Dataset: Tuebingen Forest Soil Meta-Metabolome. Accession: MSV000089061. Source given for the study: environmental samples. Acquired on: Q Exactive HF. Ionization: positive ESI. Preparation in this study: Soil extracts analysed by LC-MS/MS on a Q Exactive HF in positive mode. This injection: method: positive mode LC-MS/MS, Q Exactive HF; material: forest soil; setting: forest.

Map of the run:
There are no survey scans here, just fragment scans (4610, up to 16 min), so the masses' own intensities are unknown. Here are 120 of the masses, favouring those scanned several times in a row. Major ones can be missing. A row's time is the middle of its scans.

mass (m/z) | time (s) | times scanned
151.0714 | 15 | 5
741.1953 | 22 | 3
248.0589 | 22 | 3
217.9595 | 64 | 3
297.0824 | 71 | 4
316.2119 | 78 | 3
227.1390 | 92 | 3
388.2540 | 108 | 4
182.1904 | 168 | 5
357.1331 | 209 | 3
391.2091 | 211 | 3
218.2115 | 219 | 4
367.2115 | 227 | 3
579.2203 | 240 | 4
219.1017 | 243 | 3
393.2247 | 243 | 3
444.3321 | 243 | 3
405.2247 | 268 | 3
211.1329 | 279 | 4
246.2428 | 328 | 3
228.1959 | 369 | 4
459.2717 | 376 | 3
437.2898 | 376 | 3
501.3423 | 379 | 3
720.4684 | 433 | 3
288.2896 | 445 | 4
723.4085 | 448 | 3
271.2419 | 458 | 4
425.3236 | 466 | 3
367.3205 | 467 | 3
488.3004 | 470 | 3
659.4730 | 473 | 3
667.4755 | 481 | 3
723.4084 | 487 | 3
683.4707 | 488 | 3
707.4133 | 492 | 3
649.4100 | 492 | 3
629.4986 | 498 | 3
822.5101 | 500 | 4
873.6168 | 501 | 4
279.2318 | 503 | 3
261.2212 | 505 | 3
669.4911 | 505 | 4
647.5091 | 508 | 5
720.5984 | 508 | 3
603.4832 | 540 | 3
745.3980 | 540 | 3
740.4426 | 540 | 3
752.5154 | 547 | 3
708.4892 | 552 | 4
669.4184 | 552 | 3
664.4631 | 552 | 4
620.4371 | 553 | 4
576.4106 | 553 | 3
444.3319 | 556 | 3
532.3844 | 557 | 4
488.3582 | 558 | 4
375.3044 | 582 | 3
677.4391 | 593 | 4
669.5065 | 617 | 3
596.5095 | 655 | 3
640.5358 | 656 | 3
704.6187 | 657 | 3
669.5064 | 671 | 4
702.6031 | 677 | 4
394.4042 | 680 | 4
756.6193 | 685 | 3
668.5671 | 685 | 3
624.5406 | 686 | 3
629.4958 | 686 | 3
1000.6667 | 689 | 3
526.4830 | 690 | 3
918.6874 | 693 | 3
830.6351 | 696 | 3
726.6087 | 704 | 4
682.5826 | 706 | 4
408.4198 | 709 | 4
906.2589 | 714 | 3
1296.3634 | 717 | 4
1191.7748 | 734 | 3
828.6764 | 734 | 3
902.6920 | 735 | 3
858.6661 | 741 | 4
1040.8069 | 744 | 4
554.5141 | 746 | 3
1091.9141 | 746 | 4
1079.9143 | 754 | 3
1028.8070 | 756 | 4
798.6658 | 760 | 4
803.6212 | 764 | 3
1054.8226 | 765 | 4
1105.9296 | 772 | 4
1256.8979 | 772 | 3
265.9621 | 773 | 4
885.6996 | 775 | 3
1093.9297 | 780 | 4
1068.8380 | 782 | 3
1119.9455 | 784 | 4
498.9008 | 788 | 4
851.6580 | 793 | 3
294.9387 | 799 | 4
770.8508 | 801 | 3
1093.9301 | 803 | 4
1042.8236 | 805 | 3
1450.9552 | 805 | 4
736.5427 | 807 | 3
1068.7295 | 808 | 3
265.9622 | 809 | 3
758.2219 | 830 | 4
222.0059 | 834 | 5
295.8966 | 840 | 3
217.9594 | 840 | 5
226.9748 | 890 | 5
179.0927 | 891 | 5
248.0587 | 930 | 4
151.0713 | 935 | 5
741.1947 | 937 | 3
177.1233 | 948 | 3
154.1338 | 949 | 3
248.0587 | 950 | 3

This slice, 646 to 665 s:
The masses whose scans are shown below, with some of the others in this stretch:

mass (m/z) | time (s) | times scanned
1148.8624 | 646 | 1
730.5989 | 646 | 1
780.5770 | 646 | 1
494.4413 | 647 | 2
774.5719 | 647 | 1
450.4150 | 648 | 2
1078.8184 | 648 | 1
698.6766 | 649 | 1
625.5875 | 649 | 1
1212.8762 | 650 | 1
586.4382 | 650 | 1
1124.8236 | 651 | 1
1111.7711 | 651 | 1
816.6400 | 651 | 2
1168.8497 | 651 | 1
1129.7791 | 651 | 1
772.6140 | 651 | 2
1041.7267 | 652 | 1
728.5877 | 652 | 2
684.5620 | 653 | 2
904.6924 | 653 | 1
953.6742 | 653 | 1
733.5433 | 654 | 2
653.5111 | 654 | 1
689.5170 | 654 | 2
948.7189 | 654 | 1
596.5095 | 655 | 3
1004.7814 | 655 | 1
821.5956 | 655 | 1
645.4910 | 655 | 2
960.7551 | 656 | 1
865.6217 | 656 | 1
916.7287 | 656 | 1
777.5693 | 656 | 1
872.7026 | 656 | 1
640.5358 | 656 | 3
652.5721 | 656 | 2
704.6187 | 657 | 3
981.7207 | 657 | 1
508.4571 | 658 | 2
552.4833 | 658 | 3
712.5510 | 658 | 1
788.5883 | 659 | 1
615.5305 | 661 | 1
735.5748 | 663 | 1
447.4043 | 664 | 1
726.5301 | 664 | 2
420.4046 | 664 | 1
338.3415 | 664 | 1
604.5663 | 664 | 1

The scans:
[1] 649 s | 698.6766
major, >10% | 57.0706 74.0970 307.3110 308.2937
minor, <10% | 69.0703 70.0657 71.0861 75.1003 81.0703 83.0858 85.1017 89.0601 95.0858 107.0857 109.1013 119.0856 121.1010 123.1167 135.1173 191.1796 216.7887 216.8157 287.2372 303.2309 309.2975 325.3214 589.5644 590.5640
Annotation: By mass alone: 119.0856 C9H11+, 109.1013 C8H13+, 95.0858 C7H11+, 89.0601 C4H9O2+, 74.0970 C4H12N+, 71.0861 C5H11+.

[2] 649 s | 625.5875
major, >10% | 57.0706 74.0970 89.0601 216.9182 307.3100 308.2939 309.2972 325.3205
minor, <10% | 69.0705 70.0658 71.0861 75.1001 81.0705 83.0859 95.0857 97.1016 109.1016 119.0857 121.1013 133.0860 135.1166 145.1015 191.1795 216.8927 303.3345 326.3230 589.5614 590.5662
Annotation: Ion C38H77N2O4+, likely [M+H]+ of C38H76N2O4; structure open.

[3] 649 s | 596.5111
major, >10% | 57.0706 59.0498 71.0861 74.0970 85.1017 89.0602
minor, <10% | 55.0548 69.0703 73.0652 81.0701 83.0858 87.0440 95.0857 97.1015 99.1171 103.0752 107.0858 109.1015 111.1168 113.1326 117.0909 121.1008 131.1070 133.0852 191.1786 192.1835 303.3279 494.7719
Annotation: Best ion formula, uncertain: C32H70NO8+. Likely class: Organooxygen compounds. This scan alone may not settle the call.
Annotated peaks: 57.0706 C4H9+ | 59.0498 C3H7O+ | 69.0703 C5H9+ | 71.0861 C5H11+ | 81.0701 C6H9+ | 83.0858 C6H11+ | 85.1017 C6H13+ | 95.0857 C7H11+ | 97.1015 C7H13+ | 99.1171 C7H15+ | 109.1015 C8H13+ | 111.1168 C8H15+

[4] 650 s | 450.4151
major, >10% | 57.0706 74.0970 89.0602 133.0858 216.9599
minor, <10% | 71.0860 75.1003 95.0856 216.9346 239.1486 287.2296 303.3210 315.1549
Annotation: Best ion formula, uncertain: C25H56NO5+.
Annotated peaks: 57.0706 C4H9+ | 71.0860 C5H11+ | 95.0856 C7H11+

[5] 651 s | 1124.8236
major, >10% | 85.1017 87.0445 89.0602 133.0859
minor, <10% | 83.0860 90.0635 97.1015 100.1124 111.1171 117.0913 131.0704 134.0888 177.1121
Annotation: Tentatively CCCCCCCCCCCCCCCCCCOCCOCCOCCOCCOCCOCCOCCOCCOCCOCCOCCOCCOCCOCCOCCOCCOCCOCCOCCO or a related isomer (C56H114O20, [M+NH4]+).
Annotated peaks: 85.1017 C6H13+ | 87.0445 C4H7O2+ | 89.0602 C4H9O2+ | 97.1015 C7H13+ | 117.0913 C6H13O2+ | 177.1121 C8H17O4+
Possible structures for C56H114O20 [M+NH4]+ (probability): CCCCCCCCCCCCCCCCCCOCCOCCOCCOCCOCCOCCOCCOCCOCCOCCOCCOCCOCCOCCOCCOCCOCCOCCOCCO (41%) | something else (59%)

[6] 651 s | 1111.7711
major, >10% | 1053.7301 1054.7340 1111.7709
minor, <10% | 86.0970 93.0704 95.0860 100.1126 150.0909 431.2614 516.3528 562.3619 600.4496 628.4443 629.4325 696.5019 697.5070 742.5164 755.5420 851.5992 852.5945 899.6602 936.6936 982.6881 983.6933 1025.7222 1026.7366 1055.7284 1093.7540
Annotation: By mass alone: 100.1126 C6H14N+, 95.0860 C7H11+, 93.0704 C7H9+, 86.0970 C5H12N+.

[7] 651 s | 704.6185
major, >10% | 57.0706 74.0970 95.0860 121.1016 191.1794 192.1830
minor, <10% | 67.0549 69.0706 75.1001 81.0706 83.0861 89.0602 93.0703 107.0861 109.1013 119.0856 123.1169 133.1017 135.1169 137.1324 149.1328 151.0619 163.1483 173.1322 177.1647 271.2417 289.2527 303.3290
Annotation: By mass alone: 163.1483 C12H19+, 151.0619 C6H7N4O+, 149.1328 C11H17+, 109.1013 C8H13+, 107.0861 C8H11+, 95.0860 C7H11+, 89.0602 C4H9O2+.

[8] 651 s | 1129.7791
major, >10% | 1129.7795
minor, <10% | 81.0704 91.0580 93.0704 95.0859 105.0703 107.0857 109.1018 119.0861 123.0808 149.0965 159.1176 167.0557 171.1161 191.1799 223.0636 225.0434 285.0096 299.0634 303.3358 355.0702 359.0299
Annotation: Appears at about the same time as scan 5, and the two masses fit one molecule, C56H114O20, as [M+NH4]+ there and [M+Na]+ here. So this ion is probably C56H114NaO20+.
Annotated peaks: 81.0704 C6H9+ | 93.0704 C7H9+ | 95.0859 C7H11+ | 105.0703 C8H9+ | 107.0857 C8H11+ | 109.1018 C8H13+ | 119.0861 C9H11+ | 123.0808 C8H11O+ | 149.0965 C10H13O+ | 167.0557 C5H11O6+ | 171.1161 C13H15+ | 191.1799 C14H23+ | 285.0096 C7H9O12+ | 1129.7795 C56H114NaO20+ (precursor)

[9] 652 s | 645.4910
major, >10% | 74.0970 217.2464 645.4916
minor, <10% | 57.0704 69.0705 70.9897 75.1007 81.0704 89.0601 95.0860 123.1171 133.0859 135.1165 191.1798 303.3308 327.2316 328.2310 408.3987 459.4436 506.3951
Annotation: Ion formula C34H70NaO9+; adduct and structure open. This ion alone may not settle the call.

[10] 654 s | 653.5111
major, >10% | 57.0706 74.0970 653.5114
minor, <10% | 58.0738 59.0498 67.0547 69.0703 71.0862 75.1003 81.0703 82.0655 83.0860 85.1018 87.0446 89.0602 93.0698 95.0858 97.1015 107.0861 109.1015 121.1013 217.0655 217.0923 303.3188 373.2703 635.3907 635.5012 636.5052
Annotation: Best ion formula, uncertain: C40H70NaO5+. This ion alone may not settle the call.

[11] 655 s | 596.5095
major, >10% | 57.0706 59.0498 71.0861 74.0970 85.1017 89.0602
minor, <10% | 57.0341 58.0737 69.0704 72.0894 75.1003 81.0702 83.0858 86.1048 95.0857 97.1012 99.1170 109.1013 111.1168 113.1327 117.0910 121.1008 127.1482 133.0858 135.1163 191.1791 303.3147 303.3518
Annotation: Ion formula C32H70NO8+; adduct and structure open. Likely class: Organooxygen compounds. This scan alone may not settle the call.
Annotated peaks: 57.0706 C4H9+ | 59.0498 C3H7O+ | 69.0704 C5H9+ | 71.0861 C5H11+ | 81.0702 C6H9+ | 83.0858 C6H11+ | 85.1017 C6H13+ | 95.0857 C7H11+ | 97.1012 C7H13+ | 99.1170 C7H15+ | 109.1013 C8H13+ | 113.1327 C8H17+ | 117.0910 C6H13O2+ | 127.1482 C9H19+ | 191.1791 C14H23+

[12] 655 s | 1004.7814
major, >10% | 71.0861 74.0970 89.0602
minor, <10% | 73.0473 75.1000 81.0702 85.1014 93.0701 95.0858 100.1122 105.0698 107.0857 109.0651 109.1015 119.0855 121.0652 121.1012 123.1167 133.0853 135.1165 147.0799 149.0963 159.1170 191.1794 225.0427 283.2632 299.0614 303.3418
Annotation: By mass alone: 121.0652 C8H9O+, 109.1015 C8H13+, 107.0857 C8H11+, 95.0858 C7H11+, 89.0602 C4H9O2+, 85.1014 C6H13+, 81.0702 C6H9+.

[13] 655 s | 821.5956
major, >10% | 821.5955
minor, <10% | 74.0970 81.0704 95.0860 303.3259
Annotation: Ion formula C42H86NaO13+; adduct and structure open. This ion alone may not settle the call.

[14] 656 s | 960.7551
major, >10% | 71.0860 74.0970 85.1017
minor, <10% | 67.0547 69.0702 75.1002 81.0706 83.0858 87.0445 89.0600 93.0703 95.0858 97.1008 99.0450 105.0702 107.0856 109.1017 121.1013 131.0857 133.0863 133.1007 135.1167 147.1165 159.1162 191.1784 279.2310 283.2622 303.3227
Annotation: By mass alone: 109.1017 C8H13+, 95.0858 C7H11+, 89.0600 C4H9O2+, 85.1017 C6H13+, 74.0970 C4H12N+, 71.0860 C5H11+.

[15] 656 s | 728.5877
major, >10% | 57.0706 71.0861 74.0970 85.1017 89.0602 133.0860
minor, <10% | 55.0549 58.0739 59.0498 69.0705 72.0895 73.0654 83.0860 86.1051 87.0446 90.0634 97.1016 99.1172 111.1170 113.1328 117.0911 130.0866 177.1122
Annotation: Ion formula C38H82NO11+; adduct and structure open. Likely class: Organooxygen compounds.
Annotated peaks: 57.0706 C4H9+ | 59.0498 C3H7O+ | 69.0705 C5H9+ | 71.0861 C5H11+ | 73.0654 C4H9O+ | 83.0860 C6H11+ | 85.1017 C6H13+ | 87.0446 C4H7O2+ | 97.1016 C7H13+ | 99.1172 C7H15+ | 117.0911 C6H13O2+

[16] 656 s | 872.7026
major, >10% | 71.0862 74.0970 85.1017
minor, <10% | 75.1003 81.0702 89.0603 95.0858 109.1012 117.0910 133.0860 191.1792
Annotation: By mass alone: 89.0603 C4H9O2+, 85.1017 C6H13+.

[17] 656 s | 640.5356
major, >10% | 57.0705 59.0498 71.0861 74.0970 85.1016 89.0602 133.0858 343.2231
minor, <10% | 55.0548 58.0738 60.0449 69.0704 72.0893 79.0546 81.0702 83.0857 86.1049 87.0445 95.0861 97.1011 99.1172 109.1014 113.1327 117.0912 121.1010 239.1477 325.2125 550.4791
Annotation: Best ion formula, uncertain: C34H74NO9+.
Annotated peaks: 57.0705 C4H9+ | 59.0498 C3H7O+ | 69.0704 C5H9+ | 71.0861 C5H11+ | 79.0546 C6H7+ | 81.0702 C6H9+ | 83.0857 C6H11+ | 85.1016 C6H13+ | 95.0861 C7H11+ | 97.1011 C7H13+ | 99.1172 C7H15+ | 109.1014 C8H13+ | 113.1327 C8H17+ | 117.0912 C6H13O2+

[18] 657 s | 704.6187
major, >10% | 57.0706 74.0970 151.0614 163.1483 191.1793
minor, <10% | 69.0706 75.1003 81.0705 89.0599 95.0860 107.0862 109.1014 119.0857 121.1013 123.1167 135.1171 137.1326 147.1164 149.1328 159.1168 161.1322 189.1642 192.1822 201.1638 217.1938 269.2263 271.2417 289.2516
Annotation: By mass alone: 163.1483 C12H19+, 151.0614 C6H7N4O+, 149.1328 C11H17+, 109.1014 C8H13+, 95.0860 C7H11+, 89.0599 C4H9O2+.

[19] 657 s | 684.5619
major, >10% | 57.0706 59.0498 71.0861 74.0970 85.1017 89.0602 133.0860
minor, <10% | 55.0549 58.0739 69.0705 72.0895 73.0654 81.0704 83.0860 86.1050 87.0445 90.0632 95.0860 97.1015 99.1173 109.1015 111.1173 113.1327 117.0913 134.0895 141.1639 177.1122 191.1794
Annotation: Ion formula C36H78NO10+; adduct and structure open. Likely class: Organooxygen compounds.
Annotated peaks: 57.0706 C4H9+ | 59.0498 C3H7O+ | 69.0705 C5H9+ | 71.0861 C5H11+ | 73.0654 C4H9O+ | 83.0860 C6H11+ | 85.1017 C6H13+ | 87.0445 C4H7O2+ | 97.1015 C7H13+ | 99.1173 C7H15+ | 113.1327 C8H17+ | 117.0913 C6H13O2+ | 191.1794 C14H23+

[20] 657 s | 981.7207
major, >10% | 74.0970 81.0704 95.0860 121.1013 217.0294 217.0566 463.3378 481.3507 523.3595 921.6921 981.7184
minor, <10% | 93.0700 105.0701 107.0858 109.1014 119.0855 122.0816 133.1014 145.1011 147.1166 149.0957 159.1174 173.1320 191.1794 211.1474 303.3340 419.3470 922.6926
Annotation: By mass alone: 122.0816 C4H12NO3+, 119.0855 C9H11+, 109.1014 C8H13+, 107.0858 C8H11+, 105.0701 C8H9+, 95.0860 C7H11+, 93.0700 C7H9+, 81.0704 C6H9+.

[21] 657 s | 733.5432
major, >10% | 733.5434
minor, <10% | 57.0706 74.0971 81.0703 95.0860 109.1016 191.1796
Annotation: Ion formula C38H78NaO11+; adduct and structure open. This ion alone may not settle the call.

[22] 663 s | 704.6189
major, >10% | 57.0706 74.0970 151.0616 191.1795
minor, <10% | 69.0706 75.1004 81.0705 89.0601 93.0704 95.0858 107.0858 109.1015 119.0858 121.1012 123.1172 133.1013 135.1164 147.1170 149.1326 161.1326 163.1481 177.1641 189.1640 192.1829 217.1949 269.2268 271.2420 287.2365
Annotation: By mass alone: 163.1481 C12H19+, 151.0616 C6H7N4O+, 109.1015 C8H13+, 95.0858 C7H11+.

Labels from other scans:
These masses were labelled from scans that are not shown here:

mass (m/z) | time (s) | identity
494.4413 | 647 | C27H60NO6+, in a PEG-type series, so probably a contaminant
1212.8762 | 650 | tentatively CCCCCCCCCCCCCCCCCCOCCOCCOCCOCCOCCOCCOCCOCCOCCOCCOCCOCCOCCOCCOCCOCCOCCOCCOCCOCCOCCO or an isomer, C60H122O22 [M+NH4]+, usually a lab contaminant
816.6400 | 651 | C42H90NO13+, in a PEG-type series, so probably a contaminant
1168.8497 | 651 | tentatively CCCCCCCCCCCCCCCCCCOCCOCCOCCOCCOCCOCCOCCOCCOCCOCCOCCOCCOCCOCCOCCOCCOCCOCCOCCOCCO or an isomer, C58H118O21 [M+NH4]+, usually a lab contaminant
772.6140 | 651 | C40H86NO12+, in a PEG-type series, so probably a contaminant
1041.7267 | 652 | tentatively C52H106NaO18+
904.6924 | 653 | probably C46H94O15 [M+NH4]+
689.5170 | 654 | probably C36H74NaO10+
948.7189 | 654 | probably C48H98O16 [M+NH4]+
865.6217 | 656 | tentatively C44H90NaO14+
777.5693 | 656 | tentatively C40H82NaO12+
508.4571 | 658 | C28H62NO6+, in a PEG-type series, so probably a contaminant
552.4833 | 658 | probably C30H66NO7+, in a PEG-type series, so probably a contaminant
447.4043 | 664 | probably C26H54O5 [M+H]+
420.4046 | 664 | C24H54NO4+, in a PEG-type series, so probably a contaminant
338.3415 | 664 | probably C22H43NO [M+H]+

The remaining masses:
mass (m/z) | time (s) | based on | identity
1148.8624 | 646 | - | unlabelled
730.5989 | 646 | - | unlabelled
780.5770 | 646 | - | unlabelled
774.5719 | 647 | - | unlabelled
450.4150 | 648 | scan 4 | tentatively C25H56NO5+, in a PEG-type series, so probably a contaminant
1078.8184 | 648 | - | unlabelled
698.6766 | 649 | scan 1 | unlabelled
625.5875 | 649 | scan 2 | probably C38H76N2O4 [M+H]+
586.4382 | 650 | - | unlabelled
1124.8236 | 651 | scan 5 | tentatively CCCCCCCCCCCCCCCCCCOCCOCCOCCOCCOCCOCCOCCOCCOCCOCCOCCOCCOCCOCCOCCOCCOCCOCCOCCO or an isomer, C56H114O20 [M+NH4]+, usually a lab contaminant
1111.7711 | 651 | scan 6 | unlabelled
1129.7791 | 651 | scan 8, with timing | probably [M+Na]+ of the molecule that gives 1124.8236 (C56H114O20), usually a lab contaminant
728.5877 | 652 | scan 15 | C38H82NO11+, in a PEG-type series, so probably a contaminant
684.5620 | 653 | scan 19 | C36H78NO10+, in a PEG-type series, so probably a contaminant
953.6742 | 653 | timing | probably [M+Na]+ of the molecule that gives 948.7189 (C48H98O16)
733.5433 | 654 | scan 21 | probably C38H78NaO11+
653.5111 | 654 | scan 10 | tentatively C40H70NaO5+
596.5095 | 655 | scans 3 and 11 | tentatively C32H70NO8+, in a PEG-type series, so probably a contaminant
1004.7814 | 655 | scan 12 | unlabelled
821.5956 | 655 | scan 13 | probably C42H86NaO13+
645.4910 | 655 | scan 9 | probably C34H70NaO9+
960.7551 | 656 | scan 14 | unlabelled
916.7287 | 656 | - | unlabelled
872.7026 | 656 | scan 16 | unlabelled
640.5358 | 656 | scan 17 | tentatively C34H74NO9+, in a PEG-type series, so probably a contaminant
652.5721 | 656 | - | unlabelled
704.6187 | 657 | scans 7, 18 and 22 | unlabelled
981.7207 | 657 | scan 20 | unlabelled
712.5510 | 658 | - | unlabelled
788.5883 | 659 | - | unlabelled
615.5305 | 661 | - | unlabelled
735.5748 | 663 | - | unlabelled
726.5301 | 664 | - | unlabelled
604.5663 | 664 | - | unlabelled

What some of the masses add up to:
- At 651 s, 2 masses probably come from one molecule, tentatively CCCCCCCCCCCCCCCCCCOCCOCCOCCOCCOCCOCCOCCOCCOCCOCCOCCOCCOCCOCCOCCOCCOCCOCCOCCO or an isomer (C56H114O20), usually a lab contaminant: 1124.8236 [M+NH4]+ and 1129.7791 [M+Na]+.
- At 654 s, 2 masses probably come from one molecule, C48H98O16: 948.7189 [M+NH4]+ and 953.6742 [M+Na]+.